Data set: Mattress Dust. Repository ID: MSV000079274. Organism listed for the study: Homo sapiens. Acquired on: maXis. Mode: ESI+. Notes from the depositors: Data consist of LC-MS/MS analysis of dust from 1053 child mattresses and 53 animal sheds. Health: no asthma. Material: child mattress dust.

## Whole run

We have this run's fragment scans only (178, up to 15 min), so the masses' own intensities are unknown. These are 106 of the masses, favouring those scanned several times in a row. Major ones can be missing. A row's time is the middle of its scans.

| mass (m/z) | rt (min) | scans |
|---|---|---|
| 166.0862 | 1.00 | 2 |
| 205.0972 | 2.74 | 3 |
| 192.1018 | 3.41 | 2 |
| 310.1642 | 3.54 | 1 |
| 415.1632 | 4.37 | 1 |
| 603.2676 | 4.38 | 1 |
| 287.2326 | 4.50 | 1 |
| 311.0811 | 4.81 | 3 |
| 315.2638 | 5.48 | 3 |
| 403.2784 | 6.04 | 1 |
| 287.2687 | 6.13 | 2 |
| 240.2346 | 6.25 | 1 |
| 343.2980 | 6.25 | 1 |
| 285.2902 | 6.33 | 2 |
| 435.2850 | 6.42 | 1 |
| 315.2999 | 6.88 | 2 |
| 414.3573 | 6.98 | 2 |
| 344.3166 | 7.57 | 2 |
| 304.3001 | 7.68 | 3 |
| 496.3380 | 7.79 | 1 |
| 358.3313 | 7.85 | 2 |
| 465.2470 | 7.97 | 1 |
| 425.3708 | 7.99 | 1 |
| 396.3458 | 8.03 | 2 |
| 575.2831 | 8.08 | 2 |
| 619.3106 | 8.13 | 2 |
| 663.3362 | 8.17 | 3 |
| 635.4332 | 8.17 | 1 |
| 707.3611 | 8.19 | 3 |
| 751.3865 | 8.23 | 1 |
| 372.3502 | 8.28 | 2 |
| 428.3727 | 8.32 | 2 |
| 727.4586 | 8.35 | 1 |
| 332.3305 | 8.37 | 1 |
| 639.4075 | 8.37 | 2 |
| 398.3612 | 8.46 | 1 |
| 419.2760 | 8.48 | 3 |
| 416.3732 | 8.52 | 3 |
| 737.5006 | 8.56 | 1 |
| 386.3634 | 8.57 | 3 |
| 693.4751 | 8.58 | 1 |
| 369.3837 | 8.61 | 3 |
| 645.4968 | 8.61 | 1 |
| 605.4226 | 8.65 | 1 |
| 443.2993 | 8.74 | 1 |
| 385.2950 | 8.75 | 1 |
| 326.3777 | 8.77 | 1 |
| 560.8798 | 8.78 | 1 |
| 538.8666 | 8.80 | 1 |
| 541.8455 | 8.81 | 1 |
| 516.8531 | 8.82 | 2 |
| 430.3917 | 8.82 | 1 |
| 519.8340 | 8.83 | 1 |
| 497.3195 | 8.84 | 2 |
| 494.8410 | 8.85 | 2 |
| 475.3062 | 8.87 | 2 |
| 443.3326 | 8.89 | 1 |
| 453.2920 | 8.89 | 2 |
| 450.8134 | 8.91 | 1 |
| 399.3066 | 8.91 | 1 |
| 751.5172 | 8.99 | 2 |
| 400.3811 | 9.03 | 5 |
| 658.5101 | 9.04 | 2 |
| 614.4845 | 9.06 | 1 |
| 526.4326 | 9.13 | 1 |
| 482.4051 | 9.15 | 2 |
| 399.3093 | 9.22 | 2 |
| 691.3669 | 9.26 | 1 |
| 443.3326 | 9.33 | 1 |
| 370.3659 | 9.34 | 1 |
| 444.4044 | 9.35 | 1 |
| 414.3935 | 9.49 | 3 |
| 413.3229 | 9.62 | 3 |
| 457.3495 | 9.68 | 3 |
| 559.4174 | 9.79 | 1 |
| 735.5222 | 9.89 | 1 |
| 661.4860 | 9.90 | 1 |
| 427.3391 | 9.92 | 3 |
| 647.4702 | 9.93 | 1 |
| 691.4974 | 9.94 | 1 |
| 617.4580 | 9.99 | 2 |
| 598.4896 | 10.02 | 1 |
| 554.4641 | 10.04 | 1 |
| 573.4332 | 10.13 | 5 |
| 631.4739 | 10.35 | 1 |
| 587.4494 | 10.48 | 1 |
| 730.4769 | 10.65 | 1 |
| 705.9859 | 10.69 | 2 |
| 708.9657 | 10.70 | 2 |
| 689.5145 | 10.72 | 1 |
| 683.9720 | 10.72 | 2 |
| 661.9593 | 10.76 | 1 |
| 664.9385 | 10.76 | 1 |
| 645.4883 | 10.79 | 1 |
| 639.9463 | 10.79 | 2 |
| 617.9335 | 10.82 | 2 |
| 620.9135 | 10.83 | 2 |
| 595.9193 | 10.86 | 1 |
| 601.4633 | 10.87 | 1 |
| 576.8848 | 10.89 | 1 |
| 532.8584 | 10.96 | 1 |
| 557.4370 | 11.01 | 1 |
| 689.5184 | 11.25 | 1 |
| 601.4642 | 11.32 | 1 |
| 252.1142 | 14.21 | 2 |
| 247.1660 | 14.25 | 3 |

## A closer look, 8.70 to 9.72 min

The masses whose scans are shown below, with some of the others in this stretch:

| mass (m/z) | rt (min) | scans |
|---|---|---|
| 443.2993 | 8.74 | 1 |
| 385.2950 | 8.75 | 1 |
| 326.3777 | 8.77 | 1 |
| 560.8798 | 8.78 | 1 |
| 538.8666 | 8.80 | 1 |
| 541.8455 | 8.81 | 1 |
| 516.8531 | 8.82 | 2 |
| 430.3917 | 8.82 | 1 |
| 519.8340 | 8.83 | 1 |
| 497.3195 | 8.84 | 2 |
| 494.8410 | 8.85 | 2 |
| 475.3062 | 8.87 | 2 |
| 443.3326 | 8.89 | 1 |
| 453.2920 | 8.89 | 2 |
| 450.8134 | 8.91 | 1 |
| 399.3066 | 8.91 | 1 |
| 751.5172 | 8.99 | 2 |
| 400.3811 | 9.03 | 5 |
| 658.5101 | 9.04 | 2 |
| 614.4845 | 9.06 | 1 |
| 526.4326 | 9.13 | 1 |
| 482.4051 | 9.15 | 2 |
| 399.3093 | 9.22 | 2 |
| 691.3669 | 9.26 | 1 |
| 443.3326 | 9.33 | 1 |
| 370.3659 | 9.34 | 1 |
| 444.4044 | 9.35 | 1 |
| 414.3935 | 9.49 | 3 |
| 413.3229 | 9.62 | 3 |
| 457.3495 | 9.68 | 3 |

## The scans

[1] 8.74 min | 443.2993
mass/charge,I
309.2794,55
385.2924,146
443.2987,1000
C22H44NaO7+; most likely C22H44O7 as [M+Na]+. No structure assigned. This scan alone may not settle the call. (p = 0.72).
Possible structures for C22H44O7 [M+Na]+ (probability):
0.37 3,6,9,12,15-Pentaoxaheptacosanoicacid, CCCCCCCCCCCCOCCOCCOCCOCCOCC(=O)O
0.63 none of these

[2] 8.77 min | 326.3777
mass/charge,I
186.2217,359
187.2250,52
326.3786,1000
Didecyl-dimethylammonium, CCCCCCCCCC[N+](C)(C)CCCCCCCCCC or a close isomer (C22H48N, [M]+). (p = 0.96). Class: Organonitrogen compounds.
Peak assignments:
m/z 186.2217 C12H28N+
m/z 326.3786 C22H48N+ precursor

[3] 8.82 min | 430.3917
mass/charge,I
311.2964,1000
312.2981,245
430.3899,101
[M]+ of C25H52NO4; a weak lead is bis(2-hydroxyethyl)-methyl-(2-octadecanoyloxyethyl)azanium, CCCCCCCCCCCCCCCCCC(=O)OCC[N+](C)(CCO)CCO or something close to it. (p = 0.62).
Peak assignments:
m/z 311.2964 C20H39O2+
m/z 430.3899 C25H52NO4+ precursor

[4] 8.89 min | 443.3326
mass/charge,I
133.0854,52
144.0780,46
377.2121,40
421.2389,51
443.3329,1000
C23H48NaO6+; most likely C23H48O6 as [M+Na]+. No structure assigned. (p = 0.76) Class: Organooxygen compounds. This ion alone may not settle the call.

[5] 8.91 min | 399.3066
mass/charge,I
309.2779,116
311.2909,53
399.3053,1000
[M+Na]+ of C21H44O5; a weak lead is 2-[2-[2-(2-tridecan-7-yloxyethoxy)ethoxy]ethoxy]ethanol, CCCCCCC(CCCCCC)OCCOCCOCCOCCO or something close to it. (p = 0.50). Class: Organooxygen compounds. This ion alone may not settle the call.
Peak assignments:
m/z 311.2909 C20H39O2+
m/z 399.3053 C21H44NaO5+ precursor

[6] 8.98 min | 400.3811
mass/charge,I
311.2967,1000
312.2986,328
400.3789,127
[M]+ of C24H50NO3; a weak lead is 2-hydroxyethyl-dimethyl-(2-octadecanoyloxyethyl)azanium, CCCCCCCCCCCCCCCCCC(=O)OCC[N+](C)(C)CCO or something close to it. (p = 0.59).
Peak assignments:
m/z 311.2967 C20H39O2+ (C4H11NO lost)
m/z 400.3789 C24H50NO3+ precursor

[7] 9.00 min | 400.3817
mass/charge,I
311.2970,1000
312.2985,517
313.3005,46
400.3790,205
[M]+ of C24H50NO3; a weak lead is 2-hydroxyethyl-dimethyl-(2-octadecanoyloxyethyl)azanium, CCCCCCCCCCCCCCCCCC(=O)OCC[N+](C)(C)CCO or something close to it. (p = 0.59).
Peak assignments:
m/z 311.2970 C20H39O2+ (C4H11NO lost)
m/z 400.3790 C24H50NO3+ precursor

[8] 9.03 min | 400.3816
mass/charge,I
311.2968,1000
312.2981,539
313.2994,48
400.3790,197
[M]+ of C24H50NO3; a weak lead is 2-hydroxyethyl-dimethyl-(2-octadecanoyloxyethyl)azanium, CCCCCCCCCCCCCCCCCC(=O)OCC[N+](C)(C)CCO or something close to it. (p = 0.59).
Peak assignments:
m/z 311.2968 C20H39O2+ (C4H11NO lost)
m/z 400.3790 C24H50NO3+ precursor

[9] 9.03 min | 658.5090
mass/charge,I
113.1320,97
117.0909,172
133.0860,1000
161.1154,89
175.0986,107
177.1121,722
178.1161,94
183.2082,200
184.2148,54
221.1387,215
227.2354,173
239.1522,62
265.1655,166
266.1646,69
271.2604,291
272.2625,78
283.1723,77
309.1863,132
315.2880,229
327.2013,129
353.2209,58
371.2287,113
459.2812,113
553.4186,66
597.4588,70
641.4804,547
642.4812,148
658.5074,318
[M+NH4]+ of C33H68O11; a weak lead is C13-Alcohol-10-ethoxylate, CCCCCCCCCCCCCOCCOCCOCCOCCOCCOCCOCCOCCOCCOCCO or something close to it. (p = 0.52). Class: Organooxygen compounds.
Peak assignments:
m/z 113.1320 C8H17+
m/z 117.0909 C6H13O2+
m/z 133.0860 C6H13O3+
m/z 161.1154 C8H17O3+
m/z 177.1121 C8H17O4+
m/z 221.1387 C10H21O5+
m/z 227.2354 C15H31O+
m/z 265.1655 C12H25O6+
m/z 271.2604 C17H35O2+
m/z 309.1863 C21H25O2+
m/z 315.2880 C19H39O3+
m/z 327.2013 C14H31O8+
m/z 371.2287 C16H35O9+
m/z 459.2812 C20H43O11+
m/z 597.4588 C31H65O10+ (C2H7NO lost)
m/z 641.4804 C33H69O11+ (NH3 lost)
m/z 658.5074 C33H72NO11+ precursor
Possible structures for C33H68O11 [M+NH4]+ (probability):
0.41 C13-Alcohol-10-ethoxylate, CCCCCCCCCCCCCOCCOCCOCCOCCOCCOCCOCCOCCOCCOCCO
0.04 CC(C)CCCCCCCCCCOCCOCCOCCOCCOCCOCCOCCOCCOCCOCCO
0.55 none of these

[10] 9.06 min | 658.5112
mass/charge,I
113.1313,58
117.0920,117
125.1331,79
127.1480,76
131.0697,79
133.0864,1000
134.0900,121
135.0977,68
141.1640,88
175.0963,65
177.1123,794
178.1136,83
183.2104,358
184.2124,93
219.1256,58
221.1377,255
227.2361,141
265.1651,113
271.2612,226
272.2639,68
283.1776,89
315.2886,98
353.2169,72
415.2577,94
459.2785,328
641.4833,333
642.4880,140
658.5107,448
[M+NH4]+ of C33H68O11; a weak lead is C13-Alcohol-10-ethoxylate, CCCCCCCCCCCCCOCCOCCOCCOCCOCCOCCOCCOCCOCCOCCO or something close to it. (p = 0.52). Class: Organooxygen compounds.
Peak assignments:
m/z 113.1313 C8H17+
m/z 117.0920 C6H13O2+
m/z 125.1331 C9H17+
m/z 127.1480 C9H19+
m/z 131.0697 C6H11O3+
m/z 133.0864 C6H13O3+
m/z 141.1640 C10H21+
m/z 175.0963 C8H15O4+
m/z 177.1123 C8H17O4+
m/z 183.2104 C13H27+
m/z 221.1377 C10H21O5+
m/z 227.2361 C15H31O+
m/z 265.1651 C12H25O6+
m/z 271.2612 C17H35O2+
m/z 315.2886 C19H39O3+
m/z 353.2169 C16H33O8+
m/z 415.2577 C18H39O10+
m/z 459.2785 C20H43O11+
m/z 641.4833 C33H69O11+ (NH3 lost)
m/z 658.5107 C33H72NO11+ precursor
Possible structures for C33H68O11 [M+NH4]+ (probability):
0.41 C13-Alcohol-10-ethoxylate, CCCCCCCCCCCCCOCCOCCOCCOCCOCCOCCOCCOCCOCCOCCO
0.04 CC(C)CCCCCCCCCCOCCOCCOCCOCCOCCOCCOCCOCCOCCOCCO
0.55 none of these

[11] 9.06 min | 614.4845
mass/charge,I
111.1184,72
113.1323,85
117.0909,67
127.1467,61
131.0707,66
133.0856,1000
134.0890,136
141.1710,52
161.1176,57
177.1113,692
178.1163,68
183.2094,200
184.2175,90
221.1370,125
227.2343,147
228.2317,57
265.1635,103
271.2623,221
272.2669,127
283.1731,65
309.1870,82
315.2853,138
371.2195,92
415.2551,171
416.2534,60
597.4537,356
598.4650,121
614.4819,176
[M+NH4]+ of C31H64O10; a weak lead is CCCCCCCCCCCCCOCCOCCOCCOCCOCCOCCOCCOCCOCCO or something close to it. (p = 0.51). Class: Organooxygen compounds.
Peak assignments:
m/z 111.1184 C8H15+
m/z 113.1323 C8H17+
m/z 117.0909 C6H13O2+
m/z 127.1467 C9H19+
m/z 131.0707 C6H11O3+
m/z 133.0856 C6H13O3+
m/z 161.1176 C8H17O3+
m/z 177.1113 C8H17O4+
m/z 183.2094 C13H27+
m/z 221.1370 C10H21O5+
m/z 227.2343 C15H31O+
m/z 228.2317 C14H30NO+
m/z 265.1635 C12H25O6+
m/z 271.2623 C17H35O2+
m/z 283.1731 C12H27O7+
m/z 415.2551 C18H39O10+
m/z 416.2534 C17H38NO10+
m/z 597.4537 C31H65O10+ (NH3 lost)
m/z 614.4819 C31H68NO10+ precursor
Possible structures for C31H64O10 [M+NH4]+ (probability):
0.37 CCCCCCCCCCCCCOCCOCCOCCOCCOCCOCCOCCOCCOCCO
0.06 CC(C)CCCCCCCCCCOCCOCCOCCOCCOCCOCCOCCOCCOCCO
0.04 CCCCCCCCCCC(C)COCCOCCOCCOCCOCCOCCOCCOCCOCCO
0.53 none of these

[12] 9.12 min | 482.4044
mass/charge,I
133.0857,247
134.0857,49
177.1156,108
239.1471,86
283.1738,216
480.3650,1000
C25H56NO7+; most likely C25H52O7 as [M+NH4]+. No structure assigned.

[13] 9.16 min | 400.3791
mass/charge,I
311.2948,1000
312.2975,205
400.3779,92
[M]+ of C24H50NO3; a weak lead is 2-hydroxyethyl-dimethyl-(2-octadecanoyloxyethyl)azanium, CCCCCCCCCCCCCCCCCC(=O)OCC[N+](C)(C)CCO or something close to it. (p = 0.59).
Peak assignments:
m/z 311.2948 C20H39O2+ (C4H11NO lost)
m/z 400.3779 C24H50NO3+ precursor

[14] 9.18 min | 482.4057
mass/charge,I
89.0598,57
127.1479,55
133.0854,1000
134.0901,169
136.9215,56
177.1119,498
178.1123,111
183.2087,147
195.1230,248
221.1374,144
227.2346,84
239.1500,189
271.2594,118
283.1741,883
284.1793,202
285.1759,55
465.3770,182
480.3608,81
C25H56NO7+; most likely C25H52O7 as [M+NH4]+. No structure assigned. (p = 0.88). Class: Organooxygen compounds.
Peak assignments:
m/z 127.1479 C9H19+
m/z 183.2087 C13H27+
m/z 195.1230 C8H19O5+
m/z 227.2346 C15H31O+
m/z 239.1500 C10H23O6+
m/z 283.1741 C12H27O7+
m/z 465.3770 C25H53O7+ (NH3 lost)
Possible structures for C25H52O7 [M+NH4]+ (probability):
0.24 CCCCCCCCCCCCCOCCOCCOCCOCCOCCOCCO
0.08 CCCCCCCCCCCC(C)OCCOCCOCCOCCOCCOCCO (in silico)
0.68 none of these

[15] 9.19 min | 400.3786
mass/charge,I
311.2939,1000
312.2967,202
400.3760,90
[M]+ of C24H50NO3; a weak lead is 2-hydroxyethyl-dimethyl-(2-octadecanoyloxyethyl)azanium, CCCCCCCCCCCCCCCCCC(=O)OCC[N+](C)(C)CCO or something close to it. (p = 0.59).
Peak assignments:
m/z 311.2939 C20H39O2+ (C4H11NO lost)
m/z 400.3760 C24H50NO3+ precursor

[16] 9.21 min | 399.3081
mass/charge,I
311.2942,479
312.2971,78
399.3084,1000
[M+Na]+ of C21H44O5; a weak lead is 2-[2-[2-(2-tridecan-7-yloxyethoxy)ethoxy]ethoxy]ethanol, CCCCCCC(CCCCCC)OCCOCCOCCOCCO or something close to it. (p = 0.52). Class: Organooxygen compounds. This ion alone may not settle the call.
Peak assignments:
m/z 311.2942 C20H39O2+
m/z 399.3084 C21H44NaO5+ precursor

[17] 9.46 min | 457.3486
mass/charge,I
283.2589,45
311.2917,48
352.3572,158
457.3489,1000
The ion is C24H50NaO6+. This ion alone may not settle the call.

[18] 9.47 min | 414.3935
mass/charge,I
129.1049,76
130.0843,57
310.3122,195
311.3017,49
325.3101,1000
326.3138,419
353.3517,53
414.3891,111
C25H52NO3+; most likely C25H52NO3 as [M]+. No structure assigned. (p = 0.82).
Peak assignments:
m/z 130.0843 C6H12NO2+
m/z 310.3122 C20H40NO+
m/z 325.3101 C21H41O2+ (C4H11NO lost)
m/z 414.3891 C25H52NO3+ precursor
Possible structures for C25H52NO3 [M]+ (probability):
0.11 CCCCCCCCCCCCCCCCCC(=O)OCCC[N+](C)(C)CCO (in silico)
0.89 none of these

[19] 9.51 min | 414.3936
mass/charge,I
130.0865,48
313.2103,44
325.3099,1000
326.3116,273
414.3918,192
C25H52NO3+; most likely C25H52NO3 as [M]+. No structure assigned. (p = 0.85).
Peak assignments:
m/z 130.0865 C6H12NO2+
m/z 325.3099 C21H41O2+ (C4H11NO lost)
m/z 414.3918 C25H52NO3+ precursor
Possible structures for C25H52NO3 [M]+ (probability):
0.14 CCCCCCCCCCCCCCCCCC(=O)OCCC[N+](C)(C)CCO (in silico)
0.86 none of these

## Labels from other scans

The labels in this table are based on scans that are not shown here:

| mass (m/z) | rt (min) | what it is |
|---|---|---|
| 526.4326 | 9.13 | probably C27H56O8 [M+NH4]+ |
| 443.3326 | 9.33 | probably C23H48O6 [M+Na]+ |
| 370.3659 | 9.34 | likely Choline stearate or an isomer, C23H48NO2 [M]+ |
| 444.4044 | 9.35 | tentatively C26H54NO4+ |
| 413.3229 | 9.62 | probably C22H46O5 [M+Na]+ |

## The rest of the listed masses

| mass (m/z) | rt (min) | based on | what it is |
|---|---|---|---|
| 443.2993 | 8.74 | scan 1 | probably C22H44O7 [M+Na]+ |
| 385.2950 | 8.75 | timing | probably [M+H-2H2O]+ of the molecule that gives 443.2993 (C22H44O7) |
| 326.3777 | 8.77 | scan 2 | Didecyl-dimethylammonium or an isomer, C22H48N [M]+, usually a lab contaminant |
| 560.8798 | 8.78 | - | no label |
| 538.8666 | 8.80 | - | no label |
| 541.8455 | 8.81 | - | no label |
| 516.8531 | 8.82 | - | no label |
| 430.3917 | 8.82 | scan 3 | tentatively bis(2-hydroxyethyl)-methyl-(2-octadecanoyloxyethyl)azanium or an isomer, C25H52NO4 [M]+, usually a lab contaminant |
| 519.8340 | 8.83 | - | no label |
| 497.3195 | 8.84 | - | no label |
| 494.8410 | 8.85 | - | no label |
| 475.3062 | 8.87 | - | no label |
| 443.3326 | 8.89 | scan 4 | probably C23H48O6 [M+Na]+ |
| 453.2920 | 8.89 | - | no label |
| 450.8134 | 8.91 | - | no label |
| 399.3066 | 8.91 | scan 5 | tentatively 2-[2-[2-(2-tridecan-7-yloxyethoxy)ethoxy]ethoxy]ethanol or an isomer, C21H44O5 [M+Na]+, usually a lab contaminant |
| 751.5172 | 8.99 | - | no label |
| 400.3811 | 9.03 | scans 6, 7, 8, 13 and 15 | tentatively 2-hydroxyethyl-dimethyl-(2-octadecanoyloxyethyl)azanium or an isomer, C24H50NO3 [M]+, usually a lab contaminant |
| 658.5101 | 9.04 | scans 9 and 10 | tentatively C13-Alcohol-10-ethoxylate or an isomer, C33H68O11 [M+NH4]+, usually a lab contaminant |
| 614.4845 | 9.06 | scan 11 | tentatively CCCCCCCCCCCCCOCCOCCOCCOCCOCCOCCOCCOCCOCCO or an isomer, C31H64O10 [M+NH4]+, usually a lab contaminant |
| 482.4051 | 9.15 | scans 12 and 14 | probably C25H52O7 [M+NH4]+ |
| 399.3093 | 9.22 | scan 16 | tentatively 2-[2-[2-(2-tridecan-7-yloxyethoxy)ethoxy]ethoxy]ethanol or an isomer, C21H44O5 [M+Na]+, usually a lab contaminant |
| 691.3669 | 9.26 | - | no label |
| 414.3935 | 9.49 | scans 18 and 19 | probably C25H52NO3 [M]+ |
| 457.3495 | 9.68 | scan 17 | probably C24H50NaO6+ |

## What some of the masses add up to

- At 8.74 min, 2 masses probably come from one molecule, C22H44O7: 443.2993 [M+Na]+ and 385.2950 [M+H-2H2O]+.